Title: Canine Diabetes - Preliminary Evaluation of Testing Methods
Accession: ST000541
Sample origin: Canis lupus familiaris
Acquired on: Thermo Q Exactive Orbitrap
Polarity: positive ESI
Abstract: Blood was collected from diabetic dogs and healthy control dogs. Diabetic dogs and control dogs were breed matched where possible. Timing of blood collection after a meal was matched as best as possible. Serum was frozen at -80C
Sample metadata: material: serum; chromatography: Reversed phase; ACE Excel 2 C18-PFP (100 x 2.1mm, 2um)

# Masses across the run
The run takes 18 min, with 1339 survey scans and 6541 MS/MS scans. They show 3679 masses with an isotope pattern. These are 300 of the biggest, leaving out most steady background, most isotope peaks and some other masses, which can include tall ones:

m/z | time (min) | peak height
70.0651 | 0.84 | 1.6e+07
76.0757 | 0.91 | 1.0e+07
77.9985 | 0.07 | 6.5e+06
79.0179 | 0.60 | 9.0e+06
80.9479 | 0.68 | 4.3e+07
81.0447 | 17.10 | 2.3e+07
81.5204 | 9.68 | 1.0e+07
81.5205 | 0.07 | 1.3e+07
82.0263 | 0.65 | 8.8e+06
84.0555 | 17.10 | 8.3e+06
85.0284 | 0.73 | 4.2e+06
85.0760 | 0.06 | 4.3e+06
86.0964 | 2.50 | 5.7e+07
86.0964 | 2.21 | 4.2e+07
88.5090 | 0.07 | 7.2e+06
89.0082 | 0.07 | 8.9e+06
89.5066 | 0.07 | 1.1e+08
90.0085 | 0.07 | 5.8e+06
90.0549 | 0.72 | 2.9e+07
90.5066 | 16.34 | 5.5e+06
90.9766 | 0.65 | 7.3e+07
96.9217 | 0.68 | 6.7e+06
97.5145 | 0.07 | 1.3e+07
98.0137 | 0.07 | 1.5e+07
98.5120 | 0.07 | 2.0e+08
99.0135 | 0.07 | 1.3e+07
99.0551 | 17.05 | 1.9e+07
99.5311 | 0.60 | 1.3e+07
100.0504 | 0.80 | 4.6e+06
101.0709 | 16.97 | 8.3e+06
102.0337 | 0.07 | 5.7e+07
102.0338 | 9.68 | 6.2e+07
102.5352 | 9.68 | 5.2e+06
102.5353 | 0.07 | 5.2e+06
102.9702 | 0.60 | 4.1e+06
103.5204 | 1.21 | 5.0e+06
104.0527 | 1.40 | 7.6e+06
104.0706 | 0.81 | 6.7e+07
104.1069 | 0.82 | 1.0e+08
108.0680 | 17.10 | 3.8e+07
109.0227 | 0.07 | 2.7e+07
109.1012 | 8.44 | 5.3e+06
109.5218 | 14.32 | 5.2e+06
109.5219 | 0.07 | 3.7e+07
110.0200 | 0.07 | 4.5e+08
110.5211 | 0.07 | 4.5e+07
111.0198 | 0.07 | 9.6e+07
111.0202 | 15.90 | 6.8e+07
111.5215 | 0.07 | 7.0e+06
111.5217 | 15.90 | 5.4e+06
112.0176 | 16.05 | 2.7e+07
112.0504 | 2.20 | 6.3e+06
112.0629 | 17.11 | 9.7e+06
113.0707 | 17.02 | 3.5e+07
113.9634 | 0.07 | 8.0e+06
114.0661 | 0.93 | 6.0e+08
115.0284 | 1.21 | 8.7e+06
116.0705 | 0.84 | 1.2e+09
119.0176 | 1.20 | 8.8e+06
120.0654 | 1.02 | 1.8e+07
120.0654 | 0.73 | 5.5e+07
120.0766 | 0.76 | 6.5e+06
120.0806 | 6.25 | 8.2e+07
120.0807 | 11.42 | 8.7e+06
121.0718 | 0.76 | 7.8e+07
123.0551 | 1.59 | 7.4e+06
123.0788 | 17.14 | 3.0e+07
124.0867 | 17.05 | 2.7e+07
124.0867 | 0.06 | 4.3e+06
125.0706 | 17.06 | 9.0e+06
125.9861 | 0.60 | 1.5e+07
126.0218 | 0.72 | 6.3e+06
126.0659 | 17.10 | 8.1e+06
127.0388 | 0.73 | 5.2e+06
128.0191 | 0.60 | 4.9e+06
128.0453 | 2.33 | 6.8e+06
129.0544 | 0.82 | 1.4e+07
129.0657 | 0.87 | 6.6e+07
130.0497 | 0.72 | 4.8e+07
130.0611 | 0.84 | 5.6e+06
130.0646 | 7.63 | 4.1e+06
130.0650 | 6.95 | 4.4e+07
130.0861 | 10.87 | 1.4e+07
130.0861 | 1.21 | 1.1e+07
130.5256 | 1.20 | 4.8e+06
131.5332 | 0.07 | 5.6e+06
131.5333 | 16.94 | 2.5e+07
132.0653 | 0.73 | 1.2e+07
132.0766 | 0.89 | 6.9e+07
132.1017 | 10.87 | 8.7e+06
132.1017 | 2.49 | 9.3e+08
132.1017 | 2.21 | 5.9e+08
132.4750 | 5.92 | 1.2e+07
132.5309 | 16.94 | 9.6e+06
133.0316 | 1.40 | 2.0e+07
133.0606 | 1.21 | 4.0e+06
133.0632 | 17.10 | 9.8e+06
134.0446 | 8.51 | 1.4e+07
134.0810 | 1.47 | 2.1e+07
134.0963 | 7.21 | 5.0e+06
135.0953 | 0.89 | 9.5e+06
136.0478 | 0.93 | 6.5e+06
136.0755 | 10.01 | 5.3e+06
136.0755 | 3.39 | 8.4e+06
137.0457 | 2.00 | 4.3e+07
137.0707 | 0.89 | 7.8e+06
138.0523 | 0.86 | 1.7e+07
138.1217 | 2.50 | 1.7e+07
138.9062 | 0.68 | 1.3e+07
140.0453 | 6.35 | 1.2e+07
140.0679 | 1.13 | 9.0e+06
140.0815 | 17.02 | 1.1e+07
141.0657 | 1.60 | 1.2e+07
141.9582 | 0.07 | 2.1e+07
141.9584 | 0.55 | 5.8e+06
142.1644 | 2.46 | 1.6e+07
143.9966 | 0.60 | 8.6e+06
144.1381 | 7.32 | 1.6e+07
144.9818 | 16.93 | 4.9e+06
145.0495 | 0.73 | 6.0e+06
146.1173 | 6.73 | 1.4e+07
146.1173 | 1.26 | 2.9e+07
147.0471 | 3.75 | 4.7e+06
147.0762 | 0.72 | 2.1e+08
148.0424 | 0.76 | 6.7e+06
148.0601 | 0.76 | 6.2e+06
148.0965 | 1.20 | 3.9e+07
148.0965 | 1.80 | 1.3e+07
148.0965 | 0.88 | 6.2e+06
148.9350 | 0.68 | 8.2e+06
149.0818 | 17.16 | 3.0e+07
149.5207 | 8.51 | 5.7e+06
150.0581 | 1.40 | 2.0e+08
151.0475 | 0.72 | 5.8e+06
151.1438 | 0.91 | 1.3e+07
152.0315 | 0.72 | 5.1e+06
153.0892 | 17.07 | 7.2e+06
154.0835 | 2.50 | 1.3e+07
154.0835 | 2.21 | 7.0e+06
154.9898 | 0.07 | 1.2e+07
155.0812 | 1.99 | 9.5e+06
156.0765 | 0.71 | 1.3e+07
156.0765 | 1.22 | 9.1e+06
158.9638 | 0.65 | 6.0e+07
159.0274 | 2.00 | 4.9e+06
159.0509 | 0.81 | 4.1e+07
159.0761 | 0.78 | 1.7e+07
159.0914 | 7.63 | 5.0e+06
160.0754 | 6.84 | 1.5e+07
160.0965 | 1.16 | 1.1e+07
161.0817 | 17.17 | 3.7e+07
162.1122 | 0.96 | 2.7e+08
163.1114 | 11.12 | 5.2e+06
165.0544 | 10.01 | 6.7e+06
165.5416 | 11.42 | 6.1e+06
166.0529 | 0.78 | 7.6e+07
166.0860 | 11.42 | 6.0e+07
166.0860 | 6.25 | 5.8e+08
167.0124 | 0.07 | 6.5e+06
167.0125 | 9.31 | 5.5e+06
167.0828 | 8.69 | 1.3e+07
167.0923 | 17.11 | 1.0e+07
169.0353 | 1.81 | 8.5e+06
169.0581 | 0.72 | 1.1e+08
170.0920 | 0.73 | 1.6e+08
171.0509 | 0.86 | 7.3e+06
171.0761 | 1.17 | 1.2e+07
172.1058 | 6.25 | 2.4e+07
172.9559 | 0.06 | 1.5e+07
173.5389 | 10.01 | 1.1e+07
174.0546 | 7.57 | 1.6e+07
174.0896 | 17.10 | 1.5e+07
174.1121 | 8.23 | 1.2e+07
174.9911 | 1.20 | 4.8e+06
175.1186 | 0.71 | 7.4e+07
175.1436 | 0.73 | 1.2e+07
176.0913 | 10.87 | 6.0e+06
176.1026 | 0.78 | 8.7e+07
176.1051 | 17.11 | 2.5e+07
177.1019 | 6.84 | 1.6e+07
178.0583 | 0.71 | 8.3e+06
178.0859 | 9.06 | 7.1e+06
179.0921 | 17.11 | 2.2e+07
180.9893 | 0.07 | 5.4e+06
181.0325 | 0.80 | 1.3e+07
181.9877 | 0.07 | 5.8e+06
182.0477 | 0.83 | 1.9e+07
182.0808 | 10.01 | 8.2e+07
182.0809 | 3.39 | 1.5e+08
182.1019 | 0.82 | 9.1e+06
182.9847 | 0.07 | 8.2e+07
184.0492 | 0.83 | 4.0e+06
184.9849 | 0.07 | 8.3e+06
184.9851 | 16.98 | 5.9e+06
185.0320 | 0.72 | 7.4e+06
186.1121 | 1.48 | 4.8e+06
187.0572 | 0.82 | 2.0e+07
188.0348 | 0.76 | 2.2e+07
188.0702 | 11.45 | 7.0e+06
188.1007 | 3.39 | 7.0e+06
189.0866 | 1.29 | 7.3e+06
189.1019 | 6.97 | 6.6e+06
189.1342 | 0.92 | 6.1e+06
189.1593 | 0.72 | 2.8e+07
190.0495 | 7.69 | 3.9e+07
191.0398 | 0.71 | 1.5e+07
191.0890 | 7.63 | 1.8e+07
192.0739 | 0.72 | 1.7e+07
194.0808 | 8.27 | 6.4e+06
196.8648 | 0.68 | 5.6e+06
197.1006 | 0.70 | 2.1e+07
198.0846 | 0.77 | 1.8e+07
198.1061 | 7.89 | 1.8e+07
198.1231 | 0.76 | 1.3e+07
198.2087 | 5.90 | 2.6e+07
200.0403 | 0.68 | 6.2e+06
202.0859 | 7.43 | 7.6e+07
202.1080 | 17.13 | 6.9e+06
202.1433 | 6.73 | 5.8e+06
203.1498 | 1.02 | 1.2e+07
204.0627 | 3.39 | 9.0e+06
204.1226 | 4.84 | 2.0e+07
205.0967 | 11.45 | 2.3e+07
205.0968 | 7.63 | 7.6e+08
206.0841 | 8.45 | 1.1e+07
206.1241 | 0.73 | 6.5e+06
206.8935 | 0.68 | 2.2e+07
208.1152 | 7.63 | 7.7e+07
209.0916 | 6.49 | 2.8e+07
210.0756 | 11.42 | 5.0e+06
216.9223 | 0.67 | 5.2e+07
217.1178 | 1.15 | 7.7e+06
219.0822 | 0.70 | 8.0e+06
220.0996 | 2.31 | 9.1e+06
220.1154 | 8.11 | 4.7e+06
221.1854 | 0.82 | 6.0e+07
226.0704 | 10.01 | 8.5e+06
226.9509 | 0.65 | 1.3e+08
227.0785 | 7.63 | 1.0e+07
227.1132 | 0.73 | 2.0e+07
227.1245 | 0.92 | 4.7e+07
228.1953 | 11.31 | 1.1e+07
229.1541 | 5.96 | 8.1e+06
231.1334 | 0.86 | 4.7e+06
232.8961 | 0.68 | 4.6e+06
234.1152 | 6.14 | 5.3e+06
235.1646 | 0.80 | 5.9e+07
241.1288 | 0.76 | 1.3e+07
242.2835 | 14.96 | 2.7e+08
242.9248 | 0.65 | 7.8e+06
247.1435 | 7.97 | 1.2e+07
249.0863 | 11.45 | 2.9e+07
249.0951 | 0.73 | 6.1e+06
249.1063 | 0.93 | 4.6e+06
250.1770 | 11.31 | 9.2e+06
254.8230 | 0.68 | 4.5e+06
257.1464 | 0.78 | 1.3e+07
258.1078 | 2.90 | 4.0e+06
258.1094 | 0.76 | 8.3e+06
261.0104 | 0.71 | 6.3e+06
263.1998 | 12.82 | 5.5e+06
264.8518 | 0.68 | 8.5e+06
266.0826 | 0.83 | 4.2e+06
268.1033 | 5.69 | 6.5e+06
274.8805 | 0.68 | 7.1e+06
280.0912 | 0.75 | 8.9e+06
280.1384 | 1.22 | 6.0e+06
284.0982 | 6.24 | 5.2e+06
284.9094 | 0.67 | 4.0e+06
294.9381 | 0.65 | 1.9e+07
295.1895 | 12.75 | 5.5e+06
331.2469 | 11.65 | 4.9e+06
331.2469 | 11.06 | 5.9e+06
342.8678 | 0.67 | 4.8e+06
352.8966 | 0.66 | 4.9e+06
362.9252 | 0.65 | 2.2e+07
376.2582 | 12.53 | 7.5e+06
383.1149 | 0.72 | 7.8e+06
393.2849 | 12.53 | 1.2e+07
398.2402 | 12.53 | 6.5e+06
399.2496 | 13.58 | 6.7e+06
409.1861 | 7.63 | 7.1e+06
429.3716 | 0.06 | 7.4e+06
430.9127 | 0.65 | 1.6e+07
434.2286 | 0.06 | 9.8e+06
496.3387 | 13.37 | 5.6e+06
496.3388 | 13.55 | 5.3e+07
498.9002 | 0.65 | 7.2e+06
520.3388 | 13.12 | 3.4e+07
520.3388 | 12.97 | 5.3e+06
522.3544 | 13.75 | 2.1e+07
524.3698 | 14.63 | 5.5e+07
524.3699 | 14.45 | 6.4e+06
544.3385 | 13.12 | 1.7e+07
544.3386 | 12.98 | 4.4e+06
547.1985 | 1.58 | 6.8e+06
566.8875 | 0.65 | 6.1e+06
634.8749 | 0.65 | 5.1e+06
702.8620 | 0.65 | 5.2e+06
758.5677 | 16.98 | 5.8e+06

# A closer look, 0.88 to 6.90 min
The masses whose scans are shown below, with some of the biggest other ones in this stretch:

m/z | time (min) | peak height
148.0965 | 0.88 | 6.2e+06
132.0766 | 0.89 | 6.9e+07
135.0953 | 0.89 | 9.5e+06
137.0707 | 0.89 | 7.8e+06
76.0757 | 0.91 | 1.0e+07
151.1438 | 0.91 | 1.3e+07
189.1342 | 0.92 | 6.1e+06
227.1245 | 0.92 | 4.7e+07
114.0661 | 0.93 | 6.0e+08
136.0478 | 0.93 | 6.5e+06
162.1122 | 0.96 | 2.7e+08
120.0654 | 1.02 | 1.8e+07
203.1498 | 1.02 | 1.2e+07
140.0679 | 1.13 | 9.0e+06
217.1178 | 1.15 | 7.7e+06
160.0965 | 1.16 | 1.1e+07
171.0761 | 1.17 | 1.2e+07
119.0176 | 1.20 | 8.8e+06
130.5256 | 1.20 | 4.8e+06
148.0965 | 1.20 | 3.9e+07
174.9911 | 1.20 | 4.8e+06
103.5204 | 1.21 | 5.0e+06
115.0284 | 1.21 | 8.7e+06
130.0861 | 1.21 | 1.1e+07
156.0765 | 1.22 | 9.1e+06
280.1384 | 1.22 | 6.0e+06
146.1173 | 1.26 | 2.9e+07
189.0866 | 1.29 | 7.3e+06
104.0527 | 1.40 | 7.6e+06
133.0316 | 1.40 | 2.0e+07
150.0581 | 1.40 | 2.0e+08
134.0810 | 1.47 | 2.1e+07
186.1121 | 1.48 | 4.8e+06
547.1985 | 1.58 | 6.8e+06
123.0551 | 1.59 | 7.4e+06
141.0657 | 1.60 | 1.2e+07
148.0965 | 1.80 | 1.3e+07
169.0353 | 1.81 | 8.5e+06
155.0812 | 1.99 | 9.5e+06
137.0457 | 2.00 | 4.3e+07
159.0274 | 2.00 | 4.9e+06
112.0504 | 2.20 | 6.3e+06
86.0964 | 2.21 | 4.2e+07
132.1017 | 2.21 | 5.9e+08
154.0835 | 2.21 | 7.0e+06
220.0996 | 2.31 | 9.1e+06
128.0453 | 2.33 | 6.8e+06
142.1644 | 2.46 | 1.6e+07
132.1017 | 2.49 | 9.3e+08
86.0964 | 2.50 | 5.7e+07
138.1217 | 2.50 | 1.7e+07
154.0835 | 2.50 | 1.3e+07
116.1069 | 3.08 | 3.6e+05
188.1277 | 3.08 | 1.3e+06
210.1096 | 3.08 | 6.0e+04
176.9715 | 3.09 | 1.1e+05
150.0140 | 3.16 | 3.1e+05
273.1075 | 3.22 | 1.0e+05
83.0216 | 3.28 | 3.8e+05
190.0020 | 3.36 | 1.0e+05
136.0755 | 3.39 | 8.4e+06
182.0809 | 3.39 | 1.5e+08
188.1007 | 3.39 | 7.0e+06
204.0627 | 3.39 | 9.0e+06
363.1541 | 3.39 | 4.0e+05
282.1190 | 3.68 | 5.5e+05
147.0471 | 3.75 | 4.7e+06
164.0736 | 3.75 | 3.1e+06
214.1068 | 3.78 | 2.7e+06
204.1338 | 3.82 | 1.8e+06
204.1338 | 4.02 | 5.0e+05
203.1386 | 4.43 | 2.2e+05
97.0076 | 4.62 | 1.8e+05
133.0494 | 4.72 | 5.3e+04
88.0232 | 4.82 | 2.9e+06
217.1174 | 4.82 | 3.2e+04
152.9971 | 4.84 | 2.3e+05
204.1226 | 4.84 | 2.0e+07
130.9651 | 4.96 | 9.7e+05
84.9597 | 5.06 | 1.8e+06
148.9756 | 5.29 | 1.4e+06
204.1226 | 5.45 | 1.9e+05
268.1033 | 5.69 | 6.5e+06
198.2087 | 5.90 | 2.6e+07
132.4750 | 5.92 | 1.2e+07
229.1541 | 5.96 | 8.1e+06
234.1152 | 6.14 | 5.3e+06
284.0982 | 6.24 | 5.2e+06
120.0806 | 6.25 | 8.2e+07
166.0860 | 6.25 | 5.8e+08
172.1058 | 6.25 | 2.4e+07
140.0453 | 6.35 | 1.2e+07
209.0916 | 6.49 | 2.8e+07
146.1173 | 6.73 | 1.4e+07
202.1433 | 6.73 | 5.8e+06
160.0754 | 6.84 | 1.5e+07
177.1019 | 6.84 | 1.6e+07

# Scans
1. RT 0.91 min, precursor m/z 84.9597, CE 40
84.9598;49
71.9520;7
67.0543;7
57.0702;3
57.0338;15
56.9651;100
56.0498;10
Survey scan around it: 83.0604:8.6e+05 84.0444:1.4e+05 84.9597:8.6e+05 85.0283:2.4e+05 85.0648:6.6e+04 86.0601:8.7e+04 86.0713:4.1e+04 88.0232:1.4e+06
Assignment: Neutral losses: CO to 56.9651. Formula: undetermined. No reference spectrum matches.

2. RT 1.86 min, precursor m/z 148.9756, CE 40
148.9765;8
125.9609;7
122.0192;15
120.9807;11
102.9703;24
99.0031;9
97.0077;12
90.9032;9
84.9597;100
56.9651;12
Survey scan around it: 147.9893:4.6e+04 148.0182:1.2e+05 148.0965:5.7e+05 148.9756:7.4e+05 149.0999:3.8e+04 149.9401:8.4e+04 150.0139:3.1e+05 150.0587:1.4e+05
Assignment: Likely inorganic or metal-containing ion.

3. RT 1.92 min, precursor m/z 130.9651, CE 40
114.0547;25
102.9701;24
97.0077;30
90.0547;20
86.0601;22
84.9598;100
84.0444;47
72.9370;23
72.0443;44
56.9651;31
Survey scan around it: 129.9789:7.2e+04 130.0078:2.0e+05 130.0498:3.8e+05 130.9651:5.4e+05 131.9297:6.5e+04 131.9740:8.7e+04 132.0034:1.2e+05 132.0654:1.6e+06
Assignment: Likely inorganic or metal-containing ion. A better scan would help confirm this.

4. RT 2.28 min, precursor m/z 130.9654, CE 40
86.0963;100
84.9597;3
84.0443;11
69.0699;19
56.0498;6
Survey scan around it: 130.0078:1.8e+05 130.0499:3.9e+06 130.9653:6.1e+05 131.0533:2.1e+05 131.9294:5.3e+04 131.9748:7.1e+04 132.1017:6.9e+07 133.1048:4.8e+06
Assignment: Likely inorganic or metal-containing ion. A better scan would help confirm this.

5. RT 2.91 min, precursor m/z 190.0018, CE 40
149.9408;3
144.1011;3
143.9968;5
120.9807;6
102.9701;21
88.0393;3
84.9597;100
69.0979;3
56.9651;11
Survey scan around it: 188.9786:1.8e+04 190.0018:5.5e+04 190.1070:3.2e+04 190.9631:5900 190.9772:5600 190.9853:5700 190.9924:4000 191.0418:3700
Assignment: Likely inorganic or metal-containing ion.

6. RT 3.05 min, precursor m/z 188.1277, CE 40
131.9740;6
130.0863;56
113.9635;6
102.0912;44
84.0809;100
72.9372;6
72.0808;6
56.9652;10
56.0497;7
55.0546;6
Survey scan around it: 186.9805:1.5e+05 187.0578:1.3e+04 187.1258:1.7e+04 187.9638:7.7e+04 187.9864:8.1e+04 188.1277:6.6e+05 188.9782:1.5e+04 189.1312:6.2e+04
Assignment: Likely formula C9H17NO3 ([M+H]+, ion C9H18NO3+). Likely class: Carboxylic acids and derivatives.
Chance of each structure for C9H17NO3 [M+H]+: CCC(NC(C)CC(C)=O)C(=O)O (in silico): 0.20 | CC(=O)CC(C)NC(C)(C)C(=O)O: 0.12 | 3-methyl-2-(3-oxobutylamino)butanoic acid, CC(=O)CCNC(C(=O)O)C(C)C: 0.03 | none of these: 0.65

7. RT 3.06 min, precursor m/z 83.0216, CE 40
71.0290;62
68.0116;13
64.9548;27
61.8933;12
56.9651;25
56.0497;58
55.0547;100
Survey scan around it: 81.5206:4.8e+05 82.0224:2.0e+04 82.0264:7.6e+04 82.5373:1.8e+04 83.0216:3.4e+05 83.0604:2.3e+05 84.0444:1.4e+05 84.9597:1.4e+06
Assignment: Best ion formula, uncertain: CH4N2NaO+. Some main peaks are unassigned, so the spectrum may be mixed.

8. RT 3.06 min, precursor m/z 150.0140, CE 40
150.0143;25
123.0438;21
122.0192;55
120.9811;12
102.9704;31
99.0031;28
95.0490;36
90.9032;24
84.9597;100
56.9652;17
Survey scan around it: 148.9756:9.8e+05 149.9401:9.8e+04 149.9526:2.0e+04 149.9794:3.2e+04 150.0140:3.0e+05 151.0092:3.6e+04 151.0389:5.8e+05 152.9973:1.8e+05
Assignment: Likely inorganic or metal-containing ion.

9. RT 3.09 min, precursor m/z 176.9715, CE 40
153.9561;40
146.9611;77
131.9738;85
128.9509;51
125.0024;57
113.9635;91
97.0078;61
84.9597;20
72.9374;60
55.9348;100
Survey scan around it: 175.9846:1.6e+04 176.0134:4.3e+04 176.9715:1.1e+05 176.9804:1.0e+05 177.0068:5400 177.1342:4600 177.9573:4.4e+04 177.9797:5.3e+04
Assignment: Likely inorganic or metal-containing ion. The spectrum may be mixed.

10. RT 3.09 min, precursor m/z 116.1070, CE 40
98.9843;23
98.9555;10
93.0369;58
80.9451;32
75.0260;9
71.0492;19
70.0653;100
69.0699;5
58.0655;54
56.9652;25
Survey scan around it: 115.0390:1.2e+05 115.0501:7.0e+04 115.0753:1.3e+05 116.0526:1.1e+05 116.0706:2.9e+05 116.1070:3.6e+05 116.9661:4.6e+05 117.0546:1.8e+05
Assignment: Ion formula C6H14NO+; adduct and structure open.

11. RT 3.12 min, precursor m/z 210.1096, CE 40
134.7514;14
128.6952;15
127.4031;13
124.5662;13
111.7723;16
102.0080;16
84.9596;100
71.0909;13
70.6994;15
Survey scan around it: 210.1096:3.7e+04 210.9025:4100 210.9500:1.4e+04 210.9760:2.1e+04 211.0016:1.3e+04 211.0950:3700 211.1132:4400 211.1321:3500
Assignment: Comes out with scan 6, and the two masses fit one molecule, C9H17NO3, as [M+H]+ there and [M+Na]+ here. So this ion is probably C9H17NNaO3+.

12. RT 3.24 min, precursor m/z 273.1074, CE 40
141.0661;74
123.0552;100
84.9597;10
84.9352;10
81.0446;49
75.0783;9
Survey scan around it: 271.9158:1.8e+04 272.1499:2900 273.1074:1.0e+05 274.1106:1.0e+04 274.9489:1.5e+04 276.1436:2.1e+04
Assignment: Likely formula C11H16N2O6 ([M+H]+, ion C11H17N2O6+).
Chance of each structure for C11H16N2O6 [M+H]+: O=C(O)CCc1cn(C2OC(CO)C(O)C2O)cn1 (in silico): 0.18 | none of these: 0.82

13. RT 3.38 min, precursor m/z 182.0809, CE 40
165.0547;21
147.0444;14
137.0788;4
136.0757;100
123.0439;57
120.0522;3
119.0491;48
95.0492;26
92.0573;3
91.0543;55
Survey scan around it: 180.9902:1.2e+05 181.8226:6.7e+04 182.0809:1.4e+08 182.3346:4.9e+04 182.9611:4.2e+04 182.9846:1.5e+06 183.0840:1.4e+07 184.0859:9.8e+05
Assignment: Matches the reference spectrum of Tyrosine. Formula C9H11NO3, ion [M+H]+, structure c1(CC(N)C(=O)O)ccc(O)cc1. Isomers are not excluded. Compound class: Organic acids and derivatives / Carboxylic acids and derivatives.

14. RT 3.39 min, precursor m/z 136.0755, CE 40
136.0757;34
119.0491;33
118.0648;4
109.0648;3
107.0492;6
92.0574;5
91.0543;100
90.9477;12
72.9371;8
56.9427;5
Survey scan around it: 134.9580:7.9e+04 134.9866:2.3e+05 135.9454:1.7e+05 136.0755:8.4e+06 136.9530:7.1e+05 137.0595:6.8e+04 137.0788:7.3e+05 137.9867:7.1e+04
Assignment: Appears at about the same time as scan 13, which has this ion among its fragments, so it may be a piece broken off in the ion source. From this scan alone: Ion formula C8H10NO+; adduct and structure open. Possibly formed in the source.

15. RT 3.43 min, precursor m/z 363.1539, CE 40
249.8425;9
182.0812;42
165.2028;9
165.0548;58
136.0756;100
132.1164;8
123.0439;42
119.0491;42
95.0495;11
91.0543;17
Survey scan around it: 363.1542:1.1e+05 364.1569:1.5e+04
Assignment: Comes out with scan 13, and together they fit one molecule, C9H11NO3, as [M+H]+ there and [2M+H]+ here. The ion is then C18H23N2O6+.

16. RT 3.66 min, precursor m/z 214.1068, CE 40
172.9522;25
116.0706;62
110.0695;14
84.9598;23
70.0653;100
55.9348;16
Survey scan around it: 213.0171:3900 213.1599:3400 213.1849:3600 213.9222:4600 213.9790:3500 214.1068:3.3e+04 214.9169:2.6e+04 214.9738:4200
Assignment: Peaks explained: 116.0706 C5H10NO2+, 70.0653 C4H8N+. Ion formula C10H16NO4+; adduct and structure open. Likely class: Carboxylic acids and derivatives.

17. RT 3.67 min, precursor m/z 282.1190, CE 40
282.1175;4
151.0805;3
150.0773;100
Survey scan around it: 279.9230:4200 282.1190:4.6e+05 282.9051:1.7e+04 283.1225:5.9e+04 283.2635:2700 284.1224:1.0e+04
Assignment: Ion formula C11H16N5O4+; adduct and structure open. Likely class: Purine nucleosides.

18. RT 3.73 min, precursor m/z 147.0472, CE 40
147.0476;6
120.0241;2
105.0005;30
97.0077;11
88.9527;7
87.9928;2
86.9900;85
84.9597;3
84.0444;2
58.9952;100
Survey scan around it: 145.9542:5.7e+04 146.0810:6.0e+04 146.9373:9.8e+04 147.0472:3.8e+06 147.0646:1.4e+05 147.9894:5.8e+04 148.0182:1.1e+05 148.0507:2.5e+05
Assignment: Ion formula C6H11O2S+; adduct and structure open.

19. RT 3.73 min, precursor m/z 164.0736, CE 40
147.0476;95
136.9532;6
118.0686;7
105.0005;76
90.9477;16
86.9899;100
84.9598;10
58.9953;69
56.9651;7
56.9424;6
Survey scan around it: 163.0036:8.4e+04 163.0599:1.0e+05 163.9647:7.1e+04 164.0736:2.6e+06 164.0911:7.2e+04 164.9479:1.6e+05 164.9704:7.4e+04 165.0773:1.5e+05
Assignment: Ion formula C6H14NO2S+; adduct and structure open. Likely class: Carboxylic acids and derivatives.

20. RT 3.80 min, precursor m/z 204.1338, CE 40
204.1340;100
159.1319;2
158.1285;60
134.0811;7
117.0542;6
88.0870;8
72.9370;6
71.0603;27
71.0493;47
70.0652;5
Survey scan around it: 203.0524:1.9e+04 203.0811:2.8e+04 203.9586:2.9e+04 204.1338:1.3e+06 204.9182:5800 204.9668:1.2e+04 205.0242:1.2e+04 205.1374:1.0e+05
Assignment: Peaks explained: 158.1285 C7H16N3O+, 134.0811 C5H12NO3+, 117.0542 C5H9O3+, 88.0870 C3H10N3+, 71.0603 C3H7N2+, 71.0493 C4H7O+. Likely formula C8H17N3O3 ([M+H]+, ion C8H18N3O3+).
Chance of each structure for C8H17N3O3 [M+H]+: CN=C(NC)NCCCC(O)C(=O)O (in silico): 0.22 | none of these: 0.78

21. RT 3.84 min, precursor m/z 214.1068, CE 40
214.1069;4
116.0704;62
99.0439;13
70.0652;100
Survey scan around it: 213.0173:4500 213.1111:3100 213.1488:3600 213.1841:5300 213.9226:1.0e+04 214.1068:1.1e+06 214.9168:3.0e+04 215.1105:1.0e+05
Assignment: Ion formula C10H16NO4+; adduct and structure open. Likely class: Carboxylic acids and derivatives.

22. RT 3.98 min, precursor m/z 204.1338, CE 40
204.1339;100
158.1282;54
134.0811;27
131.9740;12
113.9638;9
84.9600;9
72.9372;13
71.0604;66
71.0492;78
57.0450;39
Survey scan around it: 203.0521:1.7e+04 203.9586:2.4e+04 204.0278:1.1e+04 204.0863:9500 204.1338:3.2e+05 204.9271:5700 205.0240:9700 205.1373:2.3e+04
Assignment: Likely formula C8H17N3O3 ([M+H]+, ion C8H18N3O3+). Likely class: Carboxylic acids and derivatives.

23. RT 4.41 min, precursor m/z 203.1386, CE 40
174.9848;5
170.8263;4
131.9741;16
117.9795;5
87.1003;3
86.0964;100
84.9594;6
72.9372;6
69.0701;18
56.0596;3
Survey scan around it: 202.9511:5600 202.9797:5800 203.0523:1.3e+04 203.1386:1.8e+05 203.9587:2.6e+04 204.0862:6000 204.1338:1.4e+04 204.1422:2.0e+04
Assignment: Ion formula C9H19N2O3+; adduct and structure open. Likely class: Carboxylic acids and derivatives.
Chance of each structure for C9H18N2O3 [M+H]+: Leu-ala, CC(C)CC(N)C(=O)NC(C)C(=O)O: 0.31 | Ala-Ile, CCC(C)C(NC(=O)C(C)N)C(=O)O: 0.09 | H-ile-ala-oh, CCC(C)C(N)C(=O)NC(C)C(=O)O: 0.06 | 2-[[(2S)-2-aminohexanoyl]amino]propanoic acid, CCCCC(N)C(=O)NC(C)C(=O)O: 0.04 | none of these: 0.50

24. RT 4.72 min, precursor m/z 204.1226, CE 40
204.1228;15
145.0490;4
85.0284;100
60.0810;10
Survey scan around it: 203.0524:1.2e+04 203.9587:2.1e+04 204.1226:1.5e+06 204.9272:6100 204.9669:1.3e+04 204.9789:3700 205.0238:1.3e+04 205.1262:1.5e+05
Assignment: C9H17NO4, seen as [M+H]+. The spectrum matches Acetylcarnitine, CC(=O)OC(CC(=O)[O-])C[N+](C)(C)C (MSI level 2). Class: Lipids and lipid-like molecules > Fatty Acyls.

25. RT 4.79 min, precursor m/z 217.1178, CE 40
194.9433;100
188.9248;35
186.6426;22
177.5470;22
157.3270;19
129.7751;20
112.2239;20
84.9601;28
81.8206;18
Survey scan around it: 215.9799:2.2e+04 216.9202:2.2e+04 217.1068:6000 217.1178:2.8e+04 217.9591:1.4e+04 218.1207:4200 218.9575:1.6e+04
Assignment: Best ion formula, uncertain: C9H17N2O4+. Some main peaks are unassigned, so the spectrum may be mixed.

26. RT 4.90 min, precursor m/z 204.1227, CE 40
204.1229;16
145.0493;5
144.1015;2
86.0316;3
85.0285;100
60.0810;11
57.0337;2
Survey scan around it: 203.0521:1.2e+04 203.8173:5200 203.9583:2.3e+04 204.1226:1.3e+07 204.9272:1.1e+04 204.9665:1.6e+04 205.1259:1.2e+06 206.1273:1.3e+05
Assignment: [M]+ of Acetylcarnitine (C9H18NO4); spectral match. CC(=O)OC(CC(=O)O)C[N+](C)(C)C. (Fatty Acyls)

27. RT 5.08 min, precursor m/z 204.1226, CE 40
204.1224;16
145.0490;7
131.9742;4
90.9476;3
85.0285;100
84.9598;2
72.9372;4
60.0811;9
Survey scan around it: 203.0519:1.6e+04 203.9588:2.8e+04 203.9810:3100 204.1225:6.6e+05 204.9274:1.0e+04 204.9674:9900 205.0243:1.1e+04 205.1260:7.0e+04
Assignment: Fragment formulas: 145.0490 C6H9O4+, 85.0285 C4H5O2+, 60.0811 C3H10N+. Acetylcarnitine, C9H18NO4, [M]+, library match (level 2). SMILES C(CC(=O)O)(C[N+](C)(C)C)OC(C)=O. Class: Lipids and lipid-like molecules > Fatty Acyls.

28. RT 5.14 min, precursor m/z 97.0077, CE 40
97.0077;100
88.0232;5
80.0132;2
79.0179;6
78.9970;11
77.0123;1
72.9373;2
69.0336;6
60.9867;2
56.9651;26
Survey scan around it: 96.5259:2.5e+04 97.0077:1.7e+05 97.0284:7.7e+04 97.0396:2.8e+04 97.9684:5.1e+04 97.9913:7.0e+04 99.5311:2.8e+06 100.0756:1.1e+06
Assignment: Neutral losses: H2O to 78.9970. Formula: undetermined. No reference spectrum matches. The spectrum may be mixed.

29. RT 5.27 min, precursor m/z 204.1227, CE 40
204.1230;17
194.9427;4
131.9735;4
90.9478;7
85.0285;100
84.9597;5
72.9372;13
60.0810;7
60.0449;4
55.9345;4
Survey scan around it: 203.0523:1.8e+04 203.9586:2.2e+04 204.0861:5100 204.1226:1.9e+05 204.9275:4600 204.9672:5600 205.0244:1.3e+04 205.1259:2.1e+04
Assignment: Fragments: 85.0285 C4H5O2+, 60.0810 C3H10N+. Ion formula C9H18NO4+; adduct and structure open.

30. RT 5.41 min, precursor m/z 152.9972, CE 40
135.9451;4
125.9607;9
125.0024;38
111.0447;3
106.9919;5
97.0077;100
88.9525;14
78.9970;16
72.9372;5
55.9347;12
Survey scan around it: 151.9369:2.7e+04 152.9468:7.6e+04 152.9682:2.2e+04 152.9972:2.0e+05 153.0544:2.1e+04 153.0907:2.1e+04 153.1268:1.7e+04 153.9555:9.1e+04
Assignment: Neutral losses: CO to 125.0024, C2H2O3 to 78.9970. Formula: undetermined. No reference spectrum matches.

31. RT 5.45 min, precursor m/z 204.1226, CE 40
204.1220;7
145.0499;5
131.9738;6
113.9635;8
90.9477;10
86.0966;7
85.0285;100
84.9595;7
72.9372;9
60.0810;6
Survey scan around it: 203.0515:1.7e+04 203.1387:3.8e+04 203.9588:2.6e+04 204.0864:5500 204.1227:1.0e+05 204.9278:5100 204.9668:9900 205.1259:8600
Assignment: Peaks explained: 145.0499 C6H9O4+, 86.0966 C5H12N+, 85.0285 C4H5O2+, 60.0810 C3H10N+. Ion formula C9H18NO4+; adduct and structure open. Likely class: Carboxylic acids and derivatives.

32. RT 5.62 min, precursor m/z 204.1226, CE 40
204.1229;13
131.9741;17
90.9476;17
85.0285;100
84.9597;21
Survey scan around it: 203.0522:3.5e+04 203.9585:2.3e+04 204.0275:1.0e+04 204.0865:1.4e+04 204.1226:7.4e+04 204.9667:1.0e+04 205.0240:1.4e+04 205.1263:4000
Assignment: Ion formula C9H18NO4+; adduct and structure open.
Chance of each structure for C9H18NO4 [M+H]+: Acetylcarnitine, CC(=O)OC(CC(=O)O)C[N+](C)(C)C: 0.25 | none of these: 0.75

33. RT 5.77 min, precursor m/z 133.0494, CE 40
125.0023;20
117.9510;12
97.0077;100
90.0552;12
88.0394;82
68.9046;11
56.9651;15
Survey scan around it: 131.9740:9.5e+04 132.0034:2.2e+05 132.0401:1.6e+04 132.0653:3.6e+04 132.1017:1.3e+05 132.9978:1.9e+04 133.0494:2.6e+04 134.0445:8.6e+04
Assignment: Formula: undetermined. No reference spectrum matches. The spectrum may be mixed.

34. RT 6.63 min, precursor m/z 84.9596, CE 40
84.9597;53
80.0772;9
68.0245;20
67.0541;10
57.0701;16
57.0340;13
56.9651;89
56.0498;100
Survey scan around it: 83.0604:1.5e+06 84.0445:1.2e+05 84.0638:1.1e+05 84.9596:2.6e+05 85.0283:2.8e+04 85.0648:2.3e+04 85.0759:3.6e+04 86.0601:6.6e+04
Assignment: Neutral losses: CO to 56.9651. Formula: undetermined. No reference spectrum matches.

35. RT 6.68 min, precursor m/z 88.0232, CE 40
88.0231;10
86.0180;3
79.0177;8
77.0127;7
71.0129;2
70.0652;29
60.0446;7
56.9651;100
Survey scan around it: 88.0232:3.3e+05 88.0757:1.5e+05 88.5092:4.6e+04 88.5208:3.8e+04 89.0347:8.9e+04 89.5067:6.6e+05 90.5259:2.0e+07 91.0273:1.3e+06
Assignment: Formula: undetermined. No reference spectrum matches.

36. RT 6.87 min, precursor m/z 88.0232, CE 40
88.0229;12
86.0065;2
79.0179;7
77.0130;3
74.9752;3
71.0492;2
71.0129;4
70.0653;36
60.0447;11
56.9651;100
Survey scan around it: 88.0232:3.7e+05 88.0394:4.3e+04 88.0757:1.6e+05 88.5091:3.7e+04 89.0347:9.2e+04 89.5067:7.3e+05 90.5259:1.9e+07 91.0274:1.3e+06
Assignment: Formula: undetermined. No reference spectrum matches.

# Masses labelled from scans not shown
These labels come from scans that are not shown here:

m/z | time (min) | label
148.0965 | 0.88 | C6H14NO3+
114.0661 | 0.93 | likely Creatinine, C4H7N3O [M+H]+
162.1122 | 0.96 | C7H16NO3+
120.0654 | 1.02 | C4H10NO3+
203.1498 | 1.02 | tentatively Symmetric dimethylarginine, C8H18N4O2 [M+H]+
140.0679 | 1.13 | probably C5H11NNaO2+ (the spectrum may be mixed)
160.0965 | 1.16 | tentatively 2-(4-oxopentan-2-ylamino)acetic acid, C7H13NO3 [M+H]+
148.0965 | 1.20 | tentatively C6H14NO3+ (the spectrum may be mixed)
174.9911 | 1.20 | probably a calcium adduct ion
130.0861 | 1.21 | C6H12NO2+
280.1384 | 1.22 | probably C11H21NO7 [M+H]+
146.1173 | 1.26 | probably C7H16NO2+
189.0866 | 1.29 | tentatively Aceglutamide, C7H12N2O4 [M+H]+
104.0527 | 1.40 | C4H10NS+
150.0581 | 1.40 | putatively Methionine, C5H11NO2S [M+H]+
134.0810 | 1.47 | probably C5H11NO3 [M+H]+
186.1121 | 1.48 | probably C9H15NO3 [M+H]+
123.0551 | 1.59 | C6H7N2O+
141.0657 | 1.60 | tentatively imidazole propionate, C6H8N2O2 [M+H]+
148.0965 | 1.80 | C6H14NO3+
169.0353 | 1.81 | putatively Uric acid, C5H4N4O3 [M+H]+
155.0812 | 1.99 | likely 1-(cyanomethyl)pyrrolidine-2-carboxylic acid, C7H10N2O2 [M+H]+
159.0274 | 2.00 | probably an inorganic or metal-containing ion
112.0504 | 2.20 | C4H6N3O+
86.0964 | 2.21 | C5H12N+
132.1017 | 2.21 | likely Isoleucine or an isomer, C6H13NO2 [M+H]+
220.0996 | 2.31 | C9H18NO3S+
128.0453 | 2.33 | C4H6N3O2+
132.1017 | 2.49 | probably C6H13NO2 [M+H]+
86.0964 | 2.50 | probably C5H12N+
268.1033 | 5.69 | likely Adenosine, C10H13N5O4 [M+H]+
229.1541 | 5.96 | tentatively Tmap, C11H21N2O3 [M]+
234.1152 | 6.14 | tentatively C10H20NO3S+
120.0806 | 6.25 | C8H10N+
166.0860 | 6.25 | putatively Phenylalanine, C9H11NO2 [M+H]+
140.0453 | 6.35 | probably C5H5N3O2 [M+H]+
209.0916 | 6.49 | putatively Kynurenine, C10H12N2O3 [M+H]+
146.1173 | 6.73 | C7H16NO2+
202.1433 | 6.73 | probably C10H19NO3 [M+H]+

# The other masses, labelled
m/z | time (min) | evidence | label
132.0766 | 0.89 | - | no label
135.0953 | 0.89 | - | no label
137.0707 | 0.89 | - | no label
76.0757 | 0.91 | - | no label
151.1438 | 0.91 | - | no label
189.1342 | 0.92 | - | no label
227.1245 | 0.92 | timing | probably [2M+H]+ of the molecule that gives 114.0661 (likely Creatinine)
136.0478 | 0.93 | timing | probably [M+Na]+ of the molecule that gives 114.0661 (likely Creatinine)
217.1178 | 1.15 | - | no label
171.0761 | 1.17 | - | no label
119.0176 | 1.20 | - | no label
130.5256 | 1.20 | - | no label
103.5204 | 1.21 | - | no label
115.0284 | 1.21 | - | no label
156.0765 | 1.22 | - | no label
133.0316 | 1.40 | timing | probably [M+H-NH3]+ of the molecule that gives 150.0581 (putatively Methionine)
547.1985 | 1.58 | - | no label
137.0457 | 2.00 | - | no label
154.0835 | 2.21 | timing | probably [M+Na]+ of the molecule that gives 132.1017 (likely Isoleucine or an isomer)
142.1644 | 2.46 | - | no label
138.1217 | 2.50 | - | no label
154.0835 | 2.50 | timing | probably [M+Na]+ of the molecule that gives 132.1017 (C6H13NO2)
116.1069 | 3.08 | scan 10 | C6H14NO+
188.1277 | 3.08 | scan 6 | probably C9H17NO3 [M+H]+
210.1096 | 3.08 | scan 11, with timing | probably [M+Na]+ of the molecule that gives 188.1277 (C9H17NO3)
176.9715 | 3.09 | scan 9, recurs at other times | probably an inorganic or metal-containing ion (perhaps background, or a peak's tail)
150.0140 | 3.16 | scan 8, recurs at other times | probably an inorganic or metal-containing ion (perhaps background, or a peak's tail)
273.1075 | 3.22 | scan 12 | probably C11H16N2O6 [M+H]+
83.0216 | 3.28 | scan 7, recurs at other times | tentatively CH4N2NaO+ (the spectrum may be mixed) (perhaps background, or a peak's tail)
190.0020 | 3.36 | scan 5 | probably an inorganic or metal-containing ion
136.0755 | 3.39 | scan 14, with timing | C8H10NO+, probably an in-source fragment of the molecule that gives 182.0809 (putatively Tyrosine)
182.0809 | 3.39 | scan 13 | putatively Tyrosine, C9H11NO3 [M+H]+
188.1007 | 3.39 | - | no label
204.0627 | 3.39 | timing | probably [M+Na]+ of the molecule that gives 182.0809 (putatively Tyrosine)
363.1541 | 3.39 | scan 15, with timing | probably [2M+H]+ of the molecule that gives 182.0809 (putatively Tyrosine)
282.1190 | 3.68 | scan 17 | C11H16N5O4+
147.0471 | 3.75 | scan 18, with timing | C6H11O2S+, probably an in-source fragment of the molecule that gives 164.0736 (C6H14NO2S+)
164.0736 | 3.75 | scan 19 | C6H14NO2S+
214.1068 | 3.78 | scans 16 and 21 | C10H16NO4+
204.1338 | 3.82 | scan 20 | probably C8H17N3O3 [M+H]+
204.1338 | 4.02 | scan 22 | probably C8H17N3O3 [M+H]+
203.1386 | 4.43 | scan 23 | C9H19N2O3+
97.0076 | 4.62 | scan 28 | no label
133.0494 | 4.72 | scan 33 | no label
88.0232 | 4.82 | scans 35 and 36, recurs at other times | no label (perhaps background, or a peak's tail)
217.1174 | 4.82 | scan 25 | tentatively C9H17N2O4+ (the spectrum may be mixed)
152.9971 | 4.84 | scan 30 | no label
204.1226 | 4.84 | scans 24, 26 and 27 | putatively Acetylcarnitine, C9H17NO4 [M+H]+
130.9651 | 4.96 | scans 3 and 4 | probably an inorganic or metal-containing ion
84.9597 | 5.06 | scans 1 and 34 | no label
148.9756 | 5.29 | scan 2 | probably an inorganic or metal-containing ion
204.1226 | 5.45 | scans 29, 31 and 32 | C9H18NO4+
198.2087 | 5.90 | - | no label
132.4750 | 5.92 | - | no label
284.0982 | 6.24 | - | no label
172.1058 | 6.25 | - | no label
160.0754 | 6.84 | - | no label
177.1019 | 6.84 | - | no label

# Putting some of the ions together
- At 0.93 min, 3 masses probably come from one molecule, likely Creatinine (C4H7N3O): 114.0661 [M+H]+, 136.0478 [M+Na]+ and 227.1245 [2M+H]+.
- At 1.40 min, 2 masses probably come from one molecule, putatively Methionine (C5H11NO2S): 150.0581 [M+H]+ and 133.0316 [M+H-NH3]+.
- At 2.21 min, 2 masses probably come from one molecule, likely Isoleucine or an isomer (C6H13NO2): 132.1017 [M+H]+ and 154.0835 [M+Na]+.
- At 2.49 min, 2 masses probably come from one molecule, C6H13NO2: 132.1017 [M+H]+ and 154.0835 [M+Na]+.
- At 3.08 min, 2 masses probably come from one molecule, C9H17NO3: 188.1277 [M+H]+ and 210.1096 [M+Na]+.
- At 3.39 min, 4 masses probably come from one molecule, putatively Tyrosine (C9H11NO3): 182.0809 [M+H]+, 204.0627 [M+Na]+, 363.1541 [2M+H]+ and 136.0755 fragment.